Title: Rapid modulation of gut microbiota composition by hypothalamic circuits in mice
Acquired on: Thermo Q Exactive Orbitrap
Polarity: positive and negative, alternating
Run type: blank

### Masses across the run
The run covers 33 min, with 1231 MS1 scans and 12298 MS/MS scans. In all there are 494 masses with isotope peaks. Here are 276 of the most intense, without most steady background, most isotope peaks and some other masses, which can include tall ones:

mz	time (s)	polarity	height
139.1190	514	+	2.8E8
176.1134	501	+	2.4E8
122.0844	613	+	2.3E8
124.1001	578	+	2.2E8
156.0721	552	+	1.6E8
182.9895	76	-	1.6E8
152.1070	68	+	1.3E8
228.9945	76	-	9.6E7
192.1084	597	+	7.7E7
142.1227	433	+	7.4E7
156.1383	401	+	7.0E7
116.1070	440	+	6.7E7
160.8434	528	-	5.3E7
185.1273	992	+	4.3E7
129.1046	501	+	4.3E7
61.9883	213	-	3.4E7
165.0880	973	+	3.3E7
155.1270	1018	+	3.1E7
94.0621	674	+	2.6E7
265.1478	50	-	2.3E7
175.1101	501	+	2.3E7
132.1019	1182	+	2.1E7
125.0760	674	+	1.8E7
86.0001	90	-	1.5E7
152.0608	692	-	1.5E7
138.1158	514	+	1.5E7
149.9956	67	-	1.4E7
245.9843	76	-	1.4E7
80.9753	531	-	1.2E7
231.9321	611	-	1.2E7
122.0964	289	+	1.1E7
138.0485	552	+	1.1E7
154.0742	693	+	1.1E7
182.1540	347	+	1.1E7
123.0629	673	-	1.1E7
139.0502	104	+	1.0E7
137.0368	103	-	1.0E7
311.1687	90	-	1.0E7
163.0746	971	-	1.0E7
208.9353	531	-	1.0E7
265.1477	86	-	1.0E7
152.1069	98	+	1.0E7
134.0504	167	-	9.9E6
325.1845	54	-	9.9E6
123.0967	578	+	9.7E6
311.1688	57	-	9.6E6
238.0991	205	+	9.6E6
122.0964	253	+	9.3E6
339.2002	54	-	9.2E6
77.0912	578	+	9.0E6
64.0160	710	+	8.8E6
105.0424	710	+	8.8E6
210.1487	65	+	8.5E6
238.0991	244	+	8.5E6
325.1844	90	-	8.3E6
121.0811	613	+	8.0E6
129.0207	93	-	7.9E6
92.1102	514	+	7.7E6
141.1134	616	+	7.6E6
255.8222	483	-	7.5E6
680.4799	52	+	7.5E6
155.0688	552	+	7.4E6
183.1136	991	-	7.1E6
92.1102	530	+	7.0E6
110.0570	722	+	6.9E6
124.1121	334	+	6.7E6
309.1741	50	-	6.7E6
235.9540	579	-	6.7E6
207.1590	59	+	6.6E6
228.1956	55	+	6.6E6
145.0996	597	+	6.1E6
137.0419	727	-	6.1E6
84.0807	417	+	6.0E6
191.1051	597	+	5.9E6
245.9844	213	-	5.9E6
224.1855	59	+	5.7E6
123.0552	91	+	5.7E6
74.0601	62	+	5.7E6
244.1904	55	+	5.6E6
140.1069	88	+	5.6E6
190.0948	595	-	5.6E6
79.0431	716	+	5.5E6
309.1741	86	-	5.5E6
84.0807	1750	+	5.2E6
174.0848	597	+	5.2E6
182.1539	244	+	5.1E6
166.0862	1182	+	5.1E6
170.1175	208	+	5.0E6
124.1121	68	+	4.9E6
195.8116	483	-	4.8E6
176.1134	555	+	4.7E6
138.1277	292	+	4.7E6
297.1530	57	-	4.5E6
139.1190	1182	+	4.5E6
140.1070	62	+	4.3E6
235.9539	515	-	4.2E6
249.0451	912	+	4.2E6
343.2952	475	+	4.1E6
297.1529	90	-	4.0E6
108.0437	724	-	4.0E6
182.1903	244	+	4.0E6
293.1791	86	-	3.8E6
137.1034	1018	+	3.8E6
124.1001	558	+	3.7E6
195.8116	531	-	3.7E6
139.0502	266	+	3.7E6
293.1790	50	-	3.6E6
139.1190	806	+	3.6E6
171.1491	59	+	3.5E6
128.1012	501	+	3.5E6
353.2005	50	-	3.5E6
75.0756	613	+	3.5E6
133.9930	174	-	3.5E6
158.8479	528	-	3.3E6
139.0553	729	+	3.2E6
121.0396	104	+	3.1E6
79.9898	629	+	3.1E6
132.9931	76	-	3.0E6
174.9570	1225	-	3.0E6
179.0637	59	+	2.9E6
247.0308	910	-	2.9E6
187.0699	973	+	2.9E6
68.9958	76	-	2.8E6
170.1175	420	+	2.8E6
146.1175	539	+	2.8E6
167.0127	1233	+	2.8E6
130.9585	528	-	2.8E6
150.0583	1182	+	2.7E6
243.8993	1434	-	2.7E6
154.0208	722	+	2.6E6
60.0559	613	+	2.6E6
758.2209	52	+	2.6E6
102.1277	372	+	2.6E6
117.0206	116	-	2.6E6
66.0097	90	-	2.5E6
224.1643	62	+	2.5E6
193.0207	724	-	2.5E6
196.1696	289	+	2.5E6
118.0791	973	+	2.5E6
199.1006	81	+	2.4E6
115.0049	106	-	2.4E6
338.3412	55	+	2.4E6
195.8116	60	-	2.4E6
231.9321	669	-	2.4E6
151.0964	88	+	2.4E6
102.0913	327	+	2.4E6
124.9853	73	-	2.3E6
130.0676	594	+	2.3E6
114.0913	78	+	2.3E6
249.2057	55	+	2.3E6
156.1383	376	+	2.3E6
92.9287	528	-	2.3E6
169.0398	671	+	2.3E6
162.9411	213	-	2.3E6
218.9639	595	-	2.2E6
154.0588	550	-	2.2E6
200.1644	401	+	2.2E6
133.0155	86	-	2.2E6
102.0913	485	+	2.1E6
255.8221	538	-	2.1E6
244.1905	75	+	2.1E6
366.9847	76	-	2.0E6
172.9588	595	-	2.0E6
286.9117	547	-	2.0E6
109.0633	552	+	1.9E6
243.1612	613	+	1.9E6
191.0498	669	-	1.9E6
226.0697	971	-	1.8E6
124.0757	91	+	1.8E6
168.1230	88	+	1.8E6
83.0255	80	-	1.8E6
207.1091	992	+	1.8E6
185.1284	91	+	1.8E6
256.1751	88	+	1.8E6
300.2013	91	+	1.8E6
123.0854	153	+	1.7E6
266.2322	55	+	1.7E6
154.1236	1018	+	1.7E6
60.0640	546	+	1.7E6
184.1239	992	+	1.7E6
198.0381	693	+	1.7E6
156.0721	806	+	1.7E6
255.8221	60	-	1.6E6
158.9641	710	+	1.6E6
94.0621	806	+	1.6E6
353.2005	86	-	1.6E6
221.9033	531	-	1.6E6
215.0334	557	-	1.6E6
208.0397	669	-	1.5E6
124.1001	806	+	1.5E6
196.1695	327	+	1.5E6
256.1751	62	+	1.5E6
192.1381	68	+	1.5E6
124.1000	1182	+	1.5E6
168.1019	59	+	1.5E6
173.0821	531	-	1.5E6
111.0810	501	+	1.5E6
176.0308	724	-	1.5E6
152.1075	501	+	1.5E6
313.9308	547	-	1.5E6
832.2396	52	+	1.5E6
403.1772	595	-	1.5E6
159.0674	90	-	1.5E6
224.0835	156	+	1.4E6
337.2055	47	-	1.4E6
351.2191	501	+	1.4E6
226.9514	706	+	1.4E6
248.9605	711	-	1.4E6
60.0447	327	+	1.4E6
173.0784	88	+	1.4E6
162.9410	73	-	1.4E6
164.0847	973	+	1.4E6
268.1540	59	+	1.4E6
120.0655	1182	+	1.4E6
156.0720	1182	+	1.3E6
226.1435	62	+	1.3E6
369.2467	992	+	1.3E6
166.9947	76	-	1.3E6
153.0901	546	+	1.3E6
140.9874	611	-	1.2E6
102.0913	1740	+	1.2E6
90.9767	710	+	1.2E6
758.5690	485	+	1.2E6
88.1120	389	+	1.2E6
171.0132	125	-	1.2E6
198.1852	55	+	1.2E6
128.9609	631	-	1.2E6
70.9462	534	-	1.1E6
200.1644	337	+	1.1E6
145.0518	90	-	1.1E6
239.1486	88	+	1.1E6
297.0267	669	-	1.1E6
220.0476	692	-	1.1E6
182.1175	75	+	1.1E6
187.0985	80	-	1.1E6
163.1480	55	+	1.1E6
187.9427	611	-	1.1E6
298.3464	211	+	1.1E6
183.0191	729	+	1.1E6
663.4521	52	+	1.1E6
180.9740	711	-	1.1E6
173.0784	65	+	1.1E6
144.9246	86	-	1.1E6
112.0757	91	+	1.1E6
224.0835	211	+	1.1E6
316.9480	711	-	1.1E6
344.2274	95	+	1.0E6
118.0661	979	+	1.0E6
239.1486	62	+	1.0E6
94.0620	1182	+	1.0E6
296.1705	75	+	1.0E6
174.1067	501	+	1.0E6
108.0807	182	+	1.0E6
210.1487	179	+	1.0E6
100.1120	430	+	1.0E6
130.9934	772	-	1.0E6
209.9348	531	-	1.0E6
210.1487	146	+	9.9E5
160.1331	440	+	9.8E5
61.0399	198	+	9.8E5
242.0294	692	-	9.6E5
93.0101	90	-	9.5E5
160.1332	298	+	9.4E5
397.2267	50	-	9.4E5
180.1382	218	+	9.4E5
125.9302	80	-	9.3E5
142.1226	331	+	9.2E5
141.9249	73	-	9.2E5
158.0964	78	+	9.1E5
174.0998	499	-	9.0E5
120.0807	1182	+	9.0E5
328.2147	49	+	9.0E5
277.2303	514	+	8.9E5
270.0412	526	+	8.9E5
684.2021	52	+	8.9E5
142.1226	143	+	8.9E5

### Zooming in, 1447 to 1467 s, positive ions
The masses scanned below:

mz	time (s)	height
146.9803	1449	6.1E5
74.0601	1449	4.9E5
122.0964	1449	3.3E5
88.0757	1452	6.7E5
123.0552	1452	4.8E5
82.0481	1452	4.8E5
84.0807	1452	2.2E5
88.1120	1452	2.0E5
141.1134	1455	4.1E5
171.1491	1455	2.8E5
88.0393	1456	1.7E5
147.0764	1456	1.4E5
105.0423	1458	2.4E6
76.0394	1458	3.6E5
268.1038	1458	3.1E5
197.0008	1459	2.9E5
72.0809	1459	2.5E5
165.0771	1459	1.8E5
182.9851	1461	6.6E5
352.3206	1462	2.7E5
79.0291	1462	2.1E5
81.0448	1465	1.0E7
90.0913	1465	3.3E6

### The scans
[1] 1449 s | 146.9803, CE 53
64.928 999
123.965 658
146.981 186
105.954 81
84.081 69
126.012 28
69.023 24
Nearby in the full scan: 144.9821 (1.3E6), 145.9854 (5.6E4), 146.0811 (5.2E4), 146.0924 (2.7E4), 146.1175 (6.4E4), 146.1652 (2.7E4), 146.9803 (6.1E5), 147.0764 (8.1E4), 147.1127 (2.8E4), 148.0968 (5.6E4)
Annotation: Reads as inorganic or metal-containing ion. (p = 0.80)

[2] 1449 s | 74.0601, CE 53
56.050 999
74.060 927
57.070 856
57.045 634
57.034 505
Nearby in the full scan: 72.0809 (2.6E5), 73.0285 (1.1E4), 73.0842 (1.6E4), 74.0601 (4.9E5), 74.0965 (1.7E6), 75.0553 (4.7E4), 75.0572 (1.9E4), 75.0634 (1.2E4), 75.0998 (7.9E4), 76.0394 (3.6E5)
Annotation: Likely formula C3H7NO ([M+H]+, ion C3H8NO+). A better scan would help confirm this. (p = 0.89) The spectrum may be mixed.
Structure candidates for C3H7NO [M+H]+, most likely first:
  Propanamide, CCC(N)=O 0.14
  Aminoacetone, CC(=O)CN 0.13
  3-Aminopropanal, NCCC=O 0.05
  2-aminocyclopropan-1-ol, NC1CC1O 0.03
  other 0.65
Peak formulas, by exact mass:
  74.060 = C3H8NO+ precursor
  57.034 = C3H5O+ (NH3 lost)
  56.050 = C3H6N+ (H2O lost)

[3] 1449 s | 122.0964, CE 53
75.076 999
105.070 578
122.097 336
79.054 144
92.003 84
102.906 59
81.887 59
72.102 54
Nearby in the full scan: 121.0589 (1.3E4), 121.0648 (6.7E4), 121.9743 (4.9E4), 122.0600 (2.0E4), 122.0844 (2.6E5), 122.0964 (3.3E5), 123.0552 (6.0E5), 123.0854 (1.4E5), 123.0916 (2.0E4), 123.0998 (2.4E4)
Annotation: The ion is C8H12N+. The spectrum may be mixed.

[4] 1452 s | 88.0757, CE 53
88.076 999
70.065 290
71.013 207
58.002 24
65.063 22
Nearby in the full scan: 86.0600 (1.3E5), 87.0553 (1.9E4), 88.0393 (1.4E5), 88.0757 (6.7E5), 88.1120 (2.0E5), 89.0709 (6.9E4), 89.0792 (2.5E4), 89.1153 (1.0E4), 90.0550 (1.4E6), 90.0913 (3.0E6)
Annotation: Likely formula C4H9NO ([M+H]+, ion C4H10NO+). (p = 0.85).
Structure candidates for C4H9NO [M+H]+, most likely first:
  2-(1-Aziridinyl)ethanol, OCCN1CC1 0.32
  2-aminobut-3-en-2-ol, C=CC(C)(N)O 0.04
  (1-methylaziridin-2-yl)methanol, CN1CC1CO 0.03
  other 0.61
Peak formulas, by exact mass:
  88.076 = C4H10NO+ precursor
  70.065 = C4H8N+ (H2O lost)

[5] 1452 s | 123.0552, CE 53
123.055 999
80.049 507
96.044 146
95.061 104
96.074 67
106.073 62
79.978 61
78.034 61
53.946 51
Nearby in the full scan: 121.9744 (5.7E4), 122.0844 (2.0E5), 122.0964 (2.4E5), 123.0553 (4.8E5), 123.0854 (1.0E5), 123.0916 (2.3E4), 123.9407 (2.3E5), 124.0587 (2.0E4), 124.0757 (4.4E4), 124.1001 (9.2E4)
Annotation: Tentatively Nicotinamide, NC(=O)c1cccnc1 (C6H6N2O, [M+H]+). (p = 0.61).
Structure candidates for C6H6N2O [M+H]+, most likely first:
  Nicotinamide, NC(=O)c1cccnc1 0.61
  other 0.39
Peak formulas, by exact mass:
  123.055 = C6H7N2O+ precursor
  96.044 = C5H6NO+ (HCN lost)
  95.061 = C5H7N2+ (CO lost)
  80.049 = C5H6N+ (HNCO lost)
  78.034 = C5H4N+ (CH3NO lost)

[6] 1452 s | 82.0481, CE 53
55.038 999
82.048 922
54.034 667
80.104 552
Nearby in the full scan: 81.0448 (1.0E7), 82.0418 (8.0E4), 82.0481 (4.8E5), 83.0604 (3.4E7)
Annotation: Ion formula probably C4H5N2+. What was isolated is the M+1 isotope of that ion.

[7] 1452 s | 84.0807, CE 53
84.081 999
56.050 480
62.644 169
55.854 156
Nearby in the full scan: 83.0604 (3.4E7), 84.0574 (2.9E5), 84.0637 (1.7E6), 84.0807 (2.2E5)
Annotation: Likely formula C5H9N ([M+H]+, ion C5H10N+). A better scan would help confirm this. (p = 0.78) The spectrum may be mixed.
Structure candidates for C5H9N [M+H]+, most likely first:
  Pentanenitrile, CCCCC#N 0.29
  2-Methylbutyronitrile, CCC(C)C#N 0.04
  other 0.67
Peak formulas, by exact mass:
  84.081 = C5H10N+ precursor
  56.050 = C3H6N+ (C2H4 lost)

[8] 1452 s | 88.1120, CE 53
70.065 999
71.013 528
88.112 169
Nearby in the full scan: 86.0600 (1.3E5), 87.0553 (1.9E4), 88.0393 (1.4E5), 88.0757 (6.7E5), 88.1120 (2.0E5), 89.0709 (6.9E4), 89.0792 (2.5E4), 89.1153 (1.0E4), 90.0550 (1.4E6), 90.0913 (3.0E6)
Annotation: The ion is C5H14N+. The spectrum may be mixed.

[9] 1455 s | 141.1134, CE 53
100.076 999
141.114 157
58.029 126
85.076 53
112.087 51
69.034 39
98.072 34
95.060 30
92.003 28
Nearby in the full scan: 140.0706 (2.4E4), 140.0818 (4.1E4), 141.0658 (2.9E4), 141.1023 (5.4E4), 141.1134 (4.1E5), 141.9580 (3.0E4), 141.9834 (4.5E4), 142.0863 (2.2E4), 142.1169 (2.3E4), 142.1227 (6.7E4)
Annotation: The ion is C6H13N4+.

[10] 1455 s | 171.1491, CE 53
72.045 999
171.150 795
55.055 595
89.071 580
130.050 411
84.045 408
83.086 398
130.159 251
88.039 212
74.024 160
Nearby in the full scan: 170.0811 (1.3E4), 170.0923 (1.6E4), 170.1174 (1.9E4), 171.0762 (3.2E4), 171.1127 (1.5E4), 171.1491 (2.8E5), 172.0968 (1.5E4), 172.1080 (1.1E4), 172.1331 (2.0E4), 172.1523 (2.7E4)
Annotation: Tentatively 3-Cyclohexyl-1,1-dimethylurea, CN(C)C(=O)NC1CCCCC1 (C9H18N2O, [M+H]+). (p = 0.60).
Structure candidates for C9H18N2O [M+H]+, most likely first:
  3-Cyclohexyl-1,1-dimethylurea, CN(C)C(=O)NC1CCCCC1 0.60
  N,N,4,4,6-pentamethyl-5,6-dihydro-1,3-oxazin-2-amine, CC1CC(C)(C)N=C(N(C)C)O1 0.10
  other 0.30
Peak formulas, by exact mass:
  171.150 = C9H19N2O+ precursor
  89.071 = C3H9N2O+ (C6H10 lost)
  84.045 = C4H6NO+ (C5H13N lost)
  83.086 = C6H11+ (C3H8N2O lost)
  72.045 = C3H6NO+ (C6H13N lost)
  55.055 = C4H7+

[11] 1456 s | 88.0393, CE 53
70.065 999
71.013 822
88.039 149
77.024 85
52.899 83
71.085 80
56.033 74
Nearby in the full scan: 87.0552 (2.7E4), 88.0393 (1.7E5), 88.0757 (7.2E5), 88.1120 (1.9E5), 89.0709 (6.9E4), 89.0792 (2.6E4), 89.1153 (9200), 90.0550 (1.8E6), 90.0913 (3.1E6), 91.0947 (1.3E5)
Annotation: The ion is C3H6NO2+. The spectrum may be mixed.

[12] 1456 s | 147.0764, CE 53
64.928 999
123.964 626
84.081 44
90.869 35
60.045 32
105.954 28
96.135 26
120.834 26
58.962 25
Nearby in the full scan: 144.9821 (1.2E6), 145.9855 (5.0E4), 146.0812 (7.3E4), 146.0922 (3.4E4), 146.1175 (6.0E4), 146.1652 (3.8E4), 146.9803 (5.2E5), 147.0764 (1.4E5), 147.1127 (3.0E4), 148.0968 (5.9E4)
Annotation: The ion is C5H11N2O3+. Some main peaks are unassigned, so the spectrum may be mixed. The spectrum may be mixed.

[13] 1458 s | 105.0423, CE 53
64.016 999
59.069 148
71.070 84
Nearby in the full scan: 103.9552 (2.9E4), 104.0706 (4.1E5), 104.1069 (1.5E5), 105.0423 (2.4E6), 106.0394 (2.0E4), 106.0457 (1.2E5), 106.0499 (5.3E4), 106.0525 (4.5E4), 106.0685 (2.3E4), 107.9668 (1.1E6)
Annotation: Ion formula probably C4H6N2Na+. (p = 0.58).
Peak formulas, by exact mass:
  64.016 = C2H3NNa+ (C2H3N lost)

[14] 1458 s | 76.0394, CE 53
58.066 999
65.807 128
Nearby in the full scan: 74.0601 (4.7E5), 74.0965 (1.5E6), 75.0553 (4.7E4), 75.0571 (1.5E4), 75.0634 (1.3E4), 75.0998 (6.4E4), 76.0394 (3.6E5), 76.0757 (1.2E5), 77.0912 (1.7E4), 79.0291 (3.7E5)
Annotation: The ion is C2H6NO2+. A better scan would help confirm this. Some main peaks are unassigned, so the spectrum may be mixed.

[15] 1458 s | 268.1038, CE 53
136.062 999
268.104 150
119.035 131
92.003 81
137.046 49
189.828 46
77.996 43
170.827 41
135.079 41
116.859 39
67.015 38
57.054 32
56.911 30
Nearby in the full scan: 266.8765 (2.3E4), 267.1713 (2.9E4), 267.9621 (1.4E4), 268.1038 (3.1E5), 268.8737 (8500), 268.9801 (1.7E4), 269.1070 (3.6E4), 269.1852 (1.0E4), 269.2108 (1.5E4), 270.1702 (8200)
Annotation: Likely Adenosine, Nc1ncnc2c1ncn2C1OC(CO)C(O)C1O (C10H13N5O4, [M+H]+). (p = 0.82).
Structure candidates for C10H13N5O4 [M+H]+, most likely first:
  Adenosine, Nc1ncnc2c1ncn2C1OC(CO)C(O)C1O 0.82
  other 0.18
Peak formulas, by exact mass:
  268.104 = C10H14N5O4+ precursor
  137.046 = C5H5N4O+
  136.062 = C5H6N5+ protonated adenine
  119.035 = C5H3N4+

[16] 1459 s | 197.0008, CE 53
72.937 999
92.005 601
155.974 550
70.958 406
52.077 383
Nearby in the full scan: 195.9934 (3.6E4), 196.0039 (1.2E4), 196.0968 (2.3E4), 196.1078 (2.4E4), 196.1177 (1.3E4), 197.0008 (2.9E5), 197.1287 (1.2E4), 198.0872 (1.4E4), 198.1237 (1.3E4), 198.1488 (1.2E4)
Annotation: Reads as inorganic or metal-containing ion. (p = 0.65)

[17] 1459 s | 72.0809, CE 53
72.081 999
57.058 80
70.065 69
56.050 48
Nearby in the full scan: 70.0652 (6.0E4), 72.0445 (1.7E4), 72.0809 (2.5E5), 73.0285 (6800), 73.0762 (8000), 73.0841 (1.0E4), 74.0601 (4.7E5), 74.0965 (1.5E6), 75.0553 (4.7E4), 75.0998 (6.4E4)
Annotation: The ion is C4H10N+. May be an in-source fragment. (p = 1.00).
Peak formulas, by exact mass:
  72.081 = C4H10N+ precursor
  56.050 = C3H6N+ (CH4 lost)

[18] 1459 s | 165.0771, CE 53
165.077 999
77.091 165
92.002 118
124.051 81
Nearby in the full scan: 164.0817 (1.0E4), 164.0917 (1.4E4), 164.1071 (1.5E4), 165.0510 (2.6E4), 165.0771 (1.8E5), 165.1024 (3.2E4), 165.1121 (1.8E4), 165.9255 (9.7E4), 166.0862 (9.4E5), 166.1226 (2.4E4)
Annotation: The ion is C7H9N4O+. A better scan would help confirm this.

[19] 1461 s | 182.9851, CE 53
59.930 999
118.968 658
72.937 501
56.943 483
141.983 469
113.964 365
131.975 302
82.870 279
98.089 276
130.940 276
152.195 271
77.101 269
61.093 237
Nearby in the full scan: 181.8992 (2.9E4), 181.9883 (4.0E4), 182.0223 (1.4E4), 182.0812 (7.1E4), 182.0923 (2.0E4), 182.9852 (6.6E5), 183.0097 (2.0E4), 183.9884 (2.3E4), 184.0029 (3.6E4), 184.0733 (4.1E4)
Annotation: Reads as inorganic or metal-containing ion. (p = 0.80)

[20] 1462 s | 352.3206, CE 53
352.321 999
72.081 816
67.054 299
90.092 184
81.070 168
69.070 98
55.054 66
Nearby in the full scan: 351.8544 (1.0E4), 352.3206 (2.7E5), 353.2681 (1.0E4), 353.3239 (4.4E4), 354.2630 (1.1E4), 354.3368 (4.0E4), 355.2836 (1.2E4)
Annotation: Likely formula C22H41NO2 ([M+H]+, ion C22H42NO2+). (p = 0.90).
Structure candidates for C22H41NO2 [M+H]+, most likely first:
  2-(dimethylamino)ethyl (9Z,12Z)-octadeca-9,12-dienoate, CCCCCC=CCC=CCCCCCCCC(=O)OCCN(C)C 0.30
  CCCCCC=CCC=CCCCCCCCC(=O)OC(C)N(C)C (in silico) 0.03
  other 0.67
Peak formulas, by exact mass:
  352.321 = C22H42NO2+ precursor
  90.092 = C4H12NO+
  81.070 = C6H9+
  72.081 = C4H10N+
  69.070 = C5H9+
  67.054 = C5H7+
  55.054 = C4H7+

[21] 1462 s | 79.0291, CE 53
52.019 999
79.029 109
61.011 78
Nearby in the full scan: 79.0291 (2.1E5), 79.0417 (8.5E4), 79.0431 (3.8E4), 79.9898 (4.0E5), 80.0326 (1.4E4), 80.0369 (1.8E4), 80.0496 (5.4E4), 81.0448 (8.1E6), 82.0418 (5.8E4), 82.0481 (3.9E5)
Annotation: Likely formula C4H2N2 ([M+H]+, ion C4H3N2+). A better scan would help confirm this. (p = 0.78).
Peak formulas, by exact mass:
  79.029 = C4H3N2+ precursor
  52.019 = C3H2N+ (HCN lost)

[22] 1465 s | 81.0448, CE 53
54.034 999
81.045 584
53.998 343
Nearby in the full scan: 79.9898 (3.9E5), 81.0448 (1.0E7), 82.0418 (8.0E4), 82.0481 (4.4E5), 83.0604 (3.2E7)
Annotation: Likely formula C4H4N2 ([M+H]+, ion C4H5N2+). (p = 0.88).
Structure candidates for C4H4N2 [M+H]+, most likely first:
  Pyrimidine, c1cncnc1 0.29
  Pyridazine, c1ccnnc1 0.07
  Pyrazine, c1cnccn1 0.07
  other 0.57
Peak formulas, by exact mass:
  81.045 = C4H5N2+ precursor
  54.034 = C3H4N+ (HCN lost)

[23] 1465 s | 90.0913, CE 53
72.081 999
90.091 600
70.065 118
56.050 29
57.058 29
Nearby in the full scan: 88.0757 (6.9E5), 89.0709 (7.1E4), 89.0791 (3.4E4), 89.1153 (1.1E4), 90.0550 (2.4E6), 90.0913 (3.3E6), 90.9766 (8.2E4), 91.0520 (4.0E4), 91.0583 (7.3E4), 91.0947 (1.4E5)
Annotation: The ion is C4H12NO+. May be an in-source fragment. (p = 1.00).
Peak formulas, by exact mass:
  90.091 = C4H12NO+ precursor
  72.081 = C4H10N+ (H2O lost)

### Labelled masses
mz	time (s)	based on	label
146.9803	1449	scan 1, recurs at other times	probably an inorganic or metal-containing ion (perhaps background, or a peak's tail)
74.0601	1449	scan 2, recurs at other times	probably C3H7NO [M+H]+ (the spectrum may be mixed) (perhaps background, or a peak's tail)
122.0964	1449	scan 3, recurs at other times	probably C8H12N+ (the spectrum may be mixed) (perhaps background, or a peak's tail)
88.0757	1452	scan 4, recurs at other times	probably C4H9NO [M+H]+ (perhaps background, or a peak's tail)
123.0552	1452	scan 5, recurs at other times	tentatively Nicotinamide, C6H6N2O [M+H]+ (perhaps background, or a peak's tail)
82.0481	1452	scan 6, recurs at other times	perhaps an isotope peak of C4H5N2+ (perhaps background, or a peak's tail)
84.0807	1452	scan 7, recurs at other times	probably C5H9N [M+H]+ (the spectrum may be mixed) (perhaps background, or a peak's tail)
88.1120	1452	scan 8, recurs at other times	probably C5H14N+ (the spectrum may be mixed) (perhaps background, or a peak's tail)
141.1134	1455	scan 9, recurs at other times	probably C6H13N4+ (perhaps background, or a peak's tail)
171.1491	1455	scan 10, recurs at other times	tentatively 3-Cyclohexyl-1,1-dimethylurea, C9H18N2O [M+H]+ (perhaps background, or a peak's tail)
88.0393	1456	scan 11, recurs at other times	probably C3H6NO2+ (the spectrum may be mixed) (perhaps background, or a peak's tail)
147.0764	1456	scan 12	probably C5H11N2O3+ (the spectrum may be mixed)
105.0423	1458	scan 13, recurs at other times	tentatively C4H6N2Na+ (perhaps background, or a peak's tail)
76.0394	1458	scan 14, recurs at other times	probably C2H6NO2+ (the spectrum may be mixed) (perhaps background, or a peak's tail)
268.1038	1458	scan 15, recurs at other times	likely Adenosine, C10H13N5O4 [M+H]+ (perhaps background, or a peak's tail)
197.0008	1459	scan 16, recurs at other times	probably an inorganic or metal-containing ion (perhaps background, or a peak's tail)
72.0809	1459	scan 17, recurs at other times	C4H10N+ (perhaps background, or a peak's tail)
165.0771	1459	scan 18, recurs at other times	probably C7H9N4O+ (perhaps background, or a peak's tail)
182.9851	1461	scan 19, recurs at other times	probably an inorganic or metal-containing ion (perhaps background, or a peak's tail)
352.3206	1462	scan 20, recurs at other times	probably C22H41NO2 [M+H]+ (perhaps background, or a peak's tail)
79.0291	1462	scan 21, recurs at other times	probably C4H2N2 [M+H]+ (perhaps background, or a peak's tail)
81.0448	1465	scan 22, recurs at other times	probably C4H4N2 [M+H]+ (perhaps background, or a peak's tail)
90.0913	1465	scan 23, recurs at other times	C4H12NO+ (perhaps background, or a peak's tail)